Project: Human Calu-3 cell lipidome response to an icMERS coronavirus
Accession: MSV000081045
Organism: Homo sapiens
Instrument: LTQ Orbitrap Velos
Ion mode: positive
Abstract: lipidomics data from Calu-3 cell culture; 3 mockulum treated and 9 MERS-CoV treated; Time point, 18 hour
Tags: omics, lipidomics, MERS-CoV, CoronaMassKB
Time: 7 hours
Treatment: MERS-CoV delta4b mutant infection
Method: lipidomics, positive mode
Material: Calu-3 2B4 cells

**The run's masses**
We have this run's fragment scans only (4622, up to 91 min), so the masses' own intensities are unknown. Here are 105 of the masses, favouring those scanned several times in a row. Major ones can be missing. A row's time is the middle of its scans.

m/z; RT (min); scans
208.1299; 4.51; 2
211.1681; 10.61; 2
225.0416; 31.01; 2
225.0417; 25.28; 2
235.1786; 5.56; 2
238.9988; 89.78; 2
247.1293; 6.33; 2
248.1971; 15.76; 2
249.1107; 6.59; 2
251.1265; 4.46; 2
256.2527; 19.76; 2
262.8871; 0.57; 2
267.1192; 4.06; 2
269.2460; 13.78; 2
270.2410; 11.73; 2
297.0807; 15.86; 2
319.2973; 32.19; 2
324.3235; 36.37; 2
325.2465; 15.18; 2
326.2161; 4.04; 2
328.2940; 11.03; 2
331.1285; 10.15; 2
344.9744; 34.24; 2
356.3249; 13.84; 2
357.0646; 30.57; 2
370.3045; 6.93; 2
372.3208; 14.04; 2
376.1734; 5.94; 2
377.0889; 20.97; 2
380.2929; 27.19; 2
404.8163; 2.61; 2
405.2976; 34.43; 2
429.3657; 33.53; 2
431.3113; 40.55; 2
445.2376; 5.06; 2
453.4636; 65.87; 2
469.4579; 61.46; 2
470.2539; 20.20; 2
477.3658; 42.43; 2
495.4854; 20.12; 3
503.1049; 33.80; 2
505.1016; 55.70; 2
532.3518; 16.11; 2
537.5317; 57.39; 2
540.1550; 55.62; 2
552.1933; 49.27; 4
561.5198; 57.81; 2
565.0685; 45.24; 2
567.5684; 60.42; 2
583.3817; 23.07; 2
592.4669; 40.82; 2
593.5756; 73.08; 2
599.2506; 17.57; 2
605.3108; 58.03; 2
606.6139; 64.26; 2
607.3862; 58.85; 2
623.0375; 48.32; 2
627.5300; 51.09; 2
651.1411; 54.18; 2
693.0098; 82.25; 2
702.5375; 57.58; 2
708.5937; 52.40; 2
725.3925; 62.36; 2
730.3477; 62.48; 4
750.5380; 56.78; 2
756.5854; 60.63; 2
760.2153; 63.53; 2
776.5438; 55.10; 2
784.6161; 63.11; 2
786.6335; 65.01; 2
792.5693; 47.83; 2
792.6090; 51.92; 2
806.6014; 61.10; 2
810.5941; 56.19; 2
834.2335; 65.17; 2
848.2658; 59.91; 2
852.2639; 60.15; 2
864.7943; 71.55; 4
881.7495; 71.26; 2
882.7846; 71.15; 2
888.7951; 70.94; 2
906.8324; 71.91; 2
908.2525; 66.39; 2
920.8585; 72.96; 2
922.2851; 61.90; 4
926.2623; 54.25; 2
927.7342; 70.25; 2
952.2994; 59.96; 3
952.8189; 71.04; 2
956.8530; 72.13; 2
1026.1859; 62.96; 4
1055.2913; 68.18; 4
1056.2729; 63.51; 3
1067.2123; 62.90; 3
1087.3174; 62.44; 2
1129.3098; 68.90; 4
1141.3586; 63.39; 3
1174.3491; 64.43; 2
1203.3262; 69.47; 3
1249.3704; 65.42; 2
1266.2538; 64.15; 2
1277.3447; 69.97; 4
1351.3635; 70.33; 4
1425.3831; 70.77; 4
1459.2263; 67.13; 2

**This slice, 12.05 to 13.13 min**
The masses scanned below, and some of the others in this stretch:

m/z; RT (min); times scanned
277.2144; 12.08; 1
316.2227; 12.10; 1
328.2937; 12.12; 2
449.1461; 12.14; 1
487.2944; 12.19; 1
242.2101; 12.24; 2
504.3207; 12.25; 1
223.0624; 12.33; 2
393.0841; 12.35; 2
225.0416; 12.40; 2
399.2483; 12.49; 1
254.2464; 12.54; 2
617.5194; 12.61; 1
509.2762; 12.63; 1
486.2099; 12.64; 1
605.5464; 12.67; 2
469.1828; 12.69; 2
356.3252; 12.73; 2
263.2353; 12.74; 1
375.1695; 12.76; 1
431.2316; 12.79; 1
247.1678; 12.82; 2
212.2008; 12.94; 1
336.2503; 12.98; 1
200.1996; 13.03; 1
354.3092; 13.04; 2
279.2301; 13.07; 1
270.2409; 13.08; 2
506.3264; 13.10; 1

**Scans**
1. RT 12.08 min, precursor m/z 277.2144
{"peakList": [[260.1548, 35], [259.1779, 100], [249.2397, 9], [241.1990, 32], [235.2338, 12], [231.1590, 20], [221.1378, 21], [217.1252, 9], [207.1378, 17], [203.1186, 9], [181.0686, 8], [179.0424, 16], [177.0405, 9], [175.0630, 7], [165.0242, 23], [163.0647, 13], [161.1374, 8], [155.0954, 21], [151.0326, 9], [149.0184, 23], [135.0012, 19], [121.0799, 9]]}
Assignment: Ion formula probably C18H29O2+. Some main peaks are unassigned, so the spectrum may be mixed.

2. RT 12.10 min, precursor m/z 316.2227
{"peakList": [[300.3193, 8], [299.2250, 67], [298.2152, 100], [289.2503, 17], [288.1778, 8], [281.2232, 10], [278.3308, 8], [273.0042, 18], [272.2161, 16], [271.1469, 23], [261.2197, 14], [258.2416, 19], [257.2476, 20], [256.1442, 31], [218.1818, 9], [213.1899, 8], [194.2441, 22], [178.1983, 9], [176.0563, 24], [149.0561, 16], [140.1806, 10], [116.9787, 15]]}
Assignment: Ion formula C18H31NNaO2+; adduct and structure open. This ion alone may not settle the call.

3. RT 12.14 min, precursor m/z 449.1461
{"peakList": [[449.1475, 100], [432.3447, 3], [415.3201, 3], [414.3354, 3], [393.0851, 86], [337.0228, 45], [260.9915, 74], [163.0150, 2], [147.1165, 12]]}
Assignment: Losses from the precursor: C4H8 to 393.0851. Small ions: 147.1165 C11H15+. Formula candidates: C19H31O8P2+ 0.37; C24H27NaO5P+ 0.16. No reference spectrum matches.

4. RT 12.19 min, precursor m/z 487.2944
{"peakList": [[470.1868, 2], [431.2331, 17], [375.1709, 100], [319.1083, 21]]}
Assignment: [M+H]+ of C29H43O4P; best candidate, uncertain: CC(C)(C)c1cc2c(c(C(C)(C)C)c1)OP(=O)(O)Oc1c(cc(C(C)(C)C)cc1C(C)(C)C)C2. Estimated probability 0.53. Likely class: Organic phosphoric acids and derivatives.
Peaks:
319.1083 = C17H20O4P+ loss of C12H24
375.1709 = C21H28O4P+ loss of C8H16
431.2331 = C25H36O4P+ loss of C4H8
Structure candidates for C29H43O4P [M+H]+, most likely first:
CC(C)(C)c1cc2c(c(C(C)(C)C)c1)OP(=O)(O)Oc1c(cc(C(C)(C)C)cc1C(C)(C)C)C2, p=0.53
CC(C)(C)c1ccc2c(C(C)(C)C)c1Cc1c(C(C)(C)C)ccc(c1C(C)(C)C)OP(=O)(O)O2, p=0.04
COP1(=O)Oc2c(cc(C(C)(C)C)cc2C(C)(C)C)-c2cc(C(C)(C)C)cc(C(C)(C)C)c2O1, p=0.04
CC(C)(C)c1cc2c(c(C(C)(C)C)c1)Cc1c(cc(C(C)(C)C)cc1C(C)(C)C)OP(=O)(O)O2, p=0.04
other, p=0.35

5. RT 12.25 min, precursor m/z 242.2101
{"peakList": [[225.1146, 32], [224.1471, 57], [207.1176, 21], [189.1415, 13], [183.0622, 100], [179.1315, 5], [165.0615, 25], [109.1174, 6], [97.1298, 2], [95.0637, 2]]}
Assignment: Ion formula probably C14H28NO2+. A better scan would help confirm this. Some main peaks are unassigned, so the spectrum may be mixed.

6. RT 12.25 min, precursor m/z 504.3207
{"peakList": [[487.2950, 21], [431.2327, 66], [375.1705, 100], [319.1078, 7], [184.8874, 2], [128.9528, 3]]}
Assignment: Ion formula probably C29H47NO4P+. Estimated probability 0.59.
Peaks:
319.1078 = C17H20O4P+ loss of C12H27N
375.1705 = C21H28O4P+ loss of C8H19N
431.2327 = C25H36O4P+ loss of C4H11N
487.2950 = C29H44O4P+ loss of NH3
Structure candidates for C29H43O4P [M+NH4]+, most likely first:
CC(C)(C)c1cc2c(c(C(C)(C)C)c1)OP(=O)(O)Oc1c(cc(C(C)(C)C)cc1C(C)(C)C)C2, p=0.47
other, p=0.53

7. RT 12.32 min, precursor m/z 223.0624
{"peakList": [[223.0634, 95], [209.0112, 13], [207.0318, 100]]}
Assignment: Likely siloxane background ion. Estimated probability 0.95.

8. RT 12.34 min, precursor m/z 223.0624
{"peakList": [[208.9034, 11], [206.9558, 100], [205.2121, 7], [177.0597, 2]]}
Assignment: Likely siloxane background ion. A better scan would help confirm this. Estimated probability 0.93.

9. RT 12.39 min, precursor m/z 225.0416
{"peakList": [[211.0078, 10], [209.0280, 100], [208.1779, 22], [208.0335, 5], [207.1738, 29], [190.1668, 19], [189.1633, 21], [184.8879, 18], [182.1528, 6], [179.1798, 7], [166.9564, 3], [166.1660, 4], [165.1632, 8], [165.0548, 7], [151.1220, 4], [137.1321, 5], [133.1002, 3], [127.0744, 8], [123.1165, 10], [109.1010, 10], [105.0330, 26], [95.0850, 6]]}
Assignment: Formula: undetermined. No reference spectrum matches.

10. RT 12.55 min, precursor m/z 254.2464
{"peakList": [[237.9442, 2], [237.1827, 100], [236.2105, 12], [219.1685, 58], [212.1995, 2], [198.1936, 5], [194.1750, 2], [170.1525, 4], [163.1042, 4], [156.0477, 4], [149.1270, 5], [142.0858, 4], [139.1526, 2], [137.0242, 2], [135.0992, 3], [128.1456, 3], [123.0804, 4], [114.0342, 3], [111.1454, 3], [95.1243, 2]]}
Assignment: Ion formula C16H32NO+; adduct and structure open. A better scan would help confirm this. Some main peaks are unassigned, so the spectrum may be mixed.

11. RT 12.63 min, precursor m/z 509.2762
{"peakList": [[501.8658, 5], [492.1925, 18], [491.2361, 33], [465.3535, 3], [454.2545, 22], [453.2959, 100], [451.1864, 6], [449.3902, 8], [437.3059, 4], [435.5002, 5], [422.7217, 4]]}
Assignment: Ion formula C29H43NaO4P+; adduct and structure open. This ion alone may not settle the call.

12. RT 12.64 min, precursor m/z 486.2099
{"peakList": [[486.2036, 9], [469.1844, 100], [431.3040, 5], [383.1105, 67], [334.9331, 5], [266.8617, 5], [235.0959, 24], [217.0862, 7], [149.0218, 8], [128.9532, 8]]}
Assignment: Ion C26H32NO8+, likely [M+NH4]+ of C26H28O8; structure open. Estimated probability 0.78.
Peaks:
217.0862 = C13H13O3+
235.0959 = C13H15O4+
383.1105 = C21H19O7+ loss of C5H13NO
469.1844 = C26H29O8+ loss of NH3
Structure candidates for C26H28O8 [M+NH4]+, most likely first:
CC1(C)COC(=O)c2ccc(cc2)C(=O)OCC(C)(C)COC(=O)c2ccc(cc2)C(=O)OC1, p=0.23
CC1(C)COC(=O)c2cccc(c2)C(=O)OCC(C)(C)COC(=O)c2cccc(c2)C(=O)OC1, p=0.20
CC1(C)COC(=O)c2ccccc2C(=O)OCC(C)(C)COC(=O)c2ccccc2C(=O)OC1, p=0.17
O=C1OCCCCCOC(=O)c2ccc(cc2)C(=O)OCCCCCOC(=O)c2ccc1cc2, p=0.04
other, p=0.36

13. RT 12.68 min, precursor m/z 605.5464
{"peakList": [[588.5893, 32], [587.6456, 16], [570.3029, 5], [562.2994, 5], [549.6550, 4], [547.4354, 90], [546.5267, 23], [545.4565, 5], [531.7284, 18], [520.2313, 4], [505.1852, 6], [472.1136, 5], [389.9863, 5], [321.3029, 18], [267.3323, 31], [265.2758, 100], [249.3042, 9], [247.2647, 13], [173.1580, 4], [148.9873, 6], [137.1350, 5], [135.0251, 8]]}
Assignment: Ion formula C39H73O4+; adduct and structure open. A better scan would help confirm this.

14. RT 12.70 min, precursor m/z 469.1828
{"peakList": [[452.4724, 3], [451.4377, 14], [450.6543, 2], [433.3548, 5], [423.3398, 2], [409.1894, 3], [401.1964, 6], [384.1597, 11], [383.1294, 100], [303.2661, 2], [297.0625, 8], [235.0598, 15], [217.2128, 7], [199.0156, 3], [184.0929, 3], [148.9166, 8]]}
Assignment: Comes out with scan 12, and together they fit one molecule, C26H28O8, as [M+NH4]+ there and [M+H]+ here. That would make the ion C26H29O8+.

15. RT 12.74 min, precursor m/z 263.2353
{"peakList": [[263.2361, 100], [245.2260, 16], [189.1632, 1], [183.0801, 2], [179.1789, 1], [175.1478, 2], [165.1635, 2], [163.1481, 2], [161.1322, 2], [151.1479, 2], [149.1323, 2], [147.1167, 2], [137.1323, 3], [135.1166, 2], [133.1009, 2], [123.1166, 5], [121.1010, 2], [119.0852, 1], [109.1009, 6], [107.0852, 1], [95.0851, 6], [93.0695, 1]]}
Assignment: Likely the lipid FA 18:2 (C18H32O2, [M+H-H2O]+). Estimated probability 0.71.
Peaks:
93.0695 = C7H9+ loss of C11H22O
95.0851 = C7H11+ loss of C11H20O
107.0852 = C8H11+ loss of C10H20O
109.1009 = C8H13+ loss of C10H18O
119.0852 = C9H11+ loss of C9H20O
121.1010 = C9H13+ loss of C9H18O
123.1166 = C9H15+ loss of C9H16O
133.1009 = C10H13+ loss of C8H18O
135.1166 = C10H15+ loss of C8H16O
137.1323 = C10H17+ loss of C8H14O
147.1167 = C11H15+ loss of C7H16O
149.1323 = C11H17+ loss of C7H14O
151.1479 = C11H19+ loss of C7H12O
161.1322 = C12H17+ loss of C6H14O
163.1481 = C12H19+ loss of C6H12O
165.1635 = C12H21+ loss of C6H10O
175.1478 = C13H19+ loss of C5H12O
179.1789 = C13H23+ loss of C5H8O
189.1632 = C14H21+ loss of C4H10O
245.2260 = C18H29+ loss of H2O
263.2361 = C18H31O+ precursor

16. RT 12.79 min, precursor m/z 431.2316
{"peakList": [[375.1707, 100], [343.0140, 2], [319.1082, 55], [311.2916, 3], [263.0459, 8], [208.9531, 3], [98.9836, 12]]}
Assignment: Losses from the precursor: C4H8 to 375.1707. Formula candidates: C25H36O4P+ 0.41. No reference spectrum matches.

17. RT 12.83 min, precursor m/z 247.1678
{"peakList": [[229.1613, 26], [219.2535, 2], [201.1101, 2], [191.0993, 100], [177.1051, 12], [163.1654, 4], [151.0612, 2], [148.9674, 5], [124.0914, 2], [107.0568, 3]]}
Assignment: Ion formula C16H23O2+; adduct and structure open. A better scan would help confirm this. Some main peaks are unassigned, so the spectrum may be mixed.

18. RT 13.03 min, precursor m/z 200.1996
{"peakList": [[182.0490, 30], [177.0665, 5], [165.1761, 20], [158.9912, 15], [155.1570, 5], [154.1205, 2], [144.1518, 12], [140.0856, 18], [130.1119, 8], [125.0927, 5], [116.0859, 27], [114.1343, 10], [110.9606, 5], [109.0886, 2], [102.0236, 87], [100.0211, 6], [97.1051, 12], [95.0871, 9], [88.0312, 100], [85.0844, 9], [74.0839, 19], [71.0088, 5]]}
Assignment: Ion formula probably C12H26NO+. Some main peaks are unassigned, so the spectrum may be mixed.

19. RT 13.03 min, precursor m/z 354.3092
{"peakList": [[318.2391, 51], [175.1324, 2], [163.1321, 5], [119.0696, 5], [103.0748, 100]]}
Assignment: Small ions: 103.0748 C5H11O2+. Formula: undetermined. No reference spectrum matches.

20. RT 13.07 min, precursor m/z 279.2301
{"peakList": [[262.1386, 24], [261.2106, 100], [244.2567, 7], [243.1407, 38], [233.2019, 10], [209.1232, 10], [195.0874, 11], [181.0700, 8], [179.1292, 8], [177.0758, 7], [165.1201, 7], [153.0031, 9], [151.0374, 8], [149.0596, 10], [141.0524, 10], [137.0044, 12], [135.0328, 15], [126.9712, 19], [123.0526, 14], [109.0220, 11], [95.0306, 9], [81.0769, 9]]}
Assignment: Ion formula probably C18H31O2+. Some main peaks are unassigned, so the spectrum may be mixed.

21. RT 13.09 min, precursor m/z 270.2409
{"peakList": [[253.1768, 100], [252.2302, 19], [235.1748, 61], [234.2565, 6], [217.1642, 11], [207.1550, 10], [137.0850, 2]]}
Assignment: Ion formula C16H32NO2+; adduct and structure open. A better scan would help confirm this. Some main peaks are unassigned, so the spectrum may be mixed.

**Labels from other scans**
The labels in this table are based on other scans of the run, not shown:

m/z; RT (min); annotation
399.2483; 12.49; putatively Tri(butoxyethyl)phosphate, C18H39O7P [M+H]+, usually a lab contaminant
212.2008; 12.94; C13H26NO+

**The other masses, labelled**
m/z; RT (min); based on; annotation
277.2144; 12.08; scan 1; tentatively C18H29O2+ (the spectrum may be mixed)
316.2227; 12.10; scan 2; probably C18H31NNaO2+
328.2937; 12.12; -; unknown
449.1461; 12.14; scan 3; unknown
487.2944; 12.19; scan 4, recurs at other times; tentatively CC(C)(C)c1cc2c(c(C(C)(C)C)c1)OP(=O)(O)Oc1c(cc(C(C)(C)C)cc1C(C)(C)C)C2, C29H43O4P [M+H]+, usually a lab contaminant (perhaps background, or a peak's tail)
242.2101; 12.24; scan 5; tentatively C14H28NO2+ (the spectrum may be mixed)
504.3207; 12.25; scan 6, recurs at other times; tentatively C29H47NO4P+ (perhaps background, or a peak's tail)
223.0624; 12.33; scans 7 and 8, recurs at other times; probably a siloxane background ion (perhaps background, or a peak's tail)
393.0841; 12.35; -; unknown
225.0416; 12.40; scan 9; unknown
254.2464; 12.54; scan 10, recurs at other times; probably C16H32NO+ (the spectrum may be mixed) (perhaps background, or a peak's tail)
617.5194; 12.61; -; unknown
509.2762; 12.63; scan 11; probably C29H43NaO4P+
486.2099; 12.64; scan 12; probably C26H28O8 [M+NH4]+
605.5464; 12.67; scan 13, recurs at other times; probably C39H73O4+ (perhaps background, or a peak's tail)
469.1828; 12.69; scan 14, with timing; probably [M+H]+ of the molecule that gives 486.2099 (C26H28O8)
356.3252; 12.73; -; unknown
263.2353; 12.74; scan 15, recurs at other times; likely FA 18:2, C18H32O2 [M+H-H2O]+ (perhaps background, or a peak's tail)
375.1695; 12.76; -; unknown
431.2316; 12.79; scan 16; unknown
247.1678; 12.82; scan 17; probably C16H23O2+ (the spectrum may be mixed)
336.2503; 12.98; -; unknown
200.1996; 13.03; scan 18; tentatively C12H26NO+ (the spectrum may be mixed)
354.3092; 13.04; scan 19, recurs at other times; unknown (perhaps background, or a peak's tail)
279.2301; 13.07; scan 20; tentatively C18H31O2+ (the spectrum may be mixed)
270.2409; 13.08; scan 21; probably C16H32NO2+ (the spectrum may be mixed)
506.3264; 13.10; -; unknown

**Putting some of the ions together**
- At 12.64 min, 2 masses probably come from one molecule, C26H28O8: 486.2099 [M+NH4]+ and 469.1828 [M+H]+.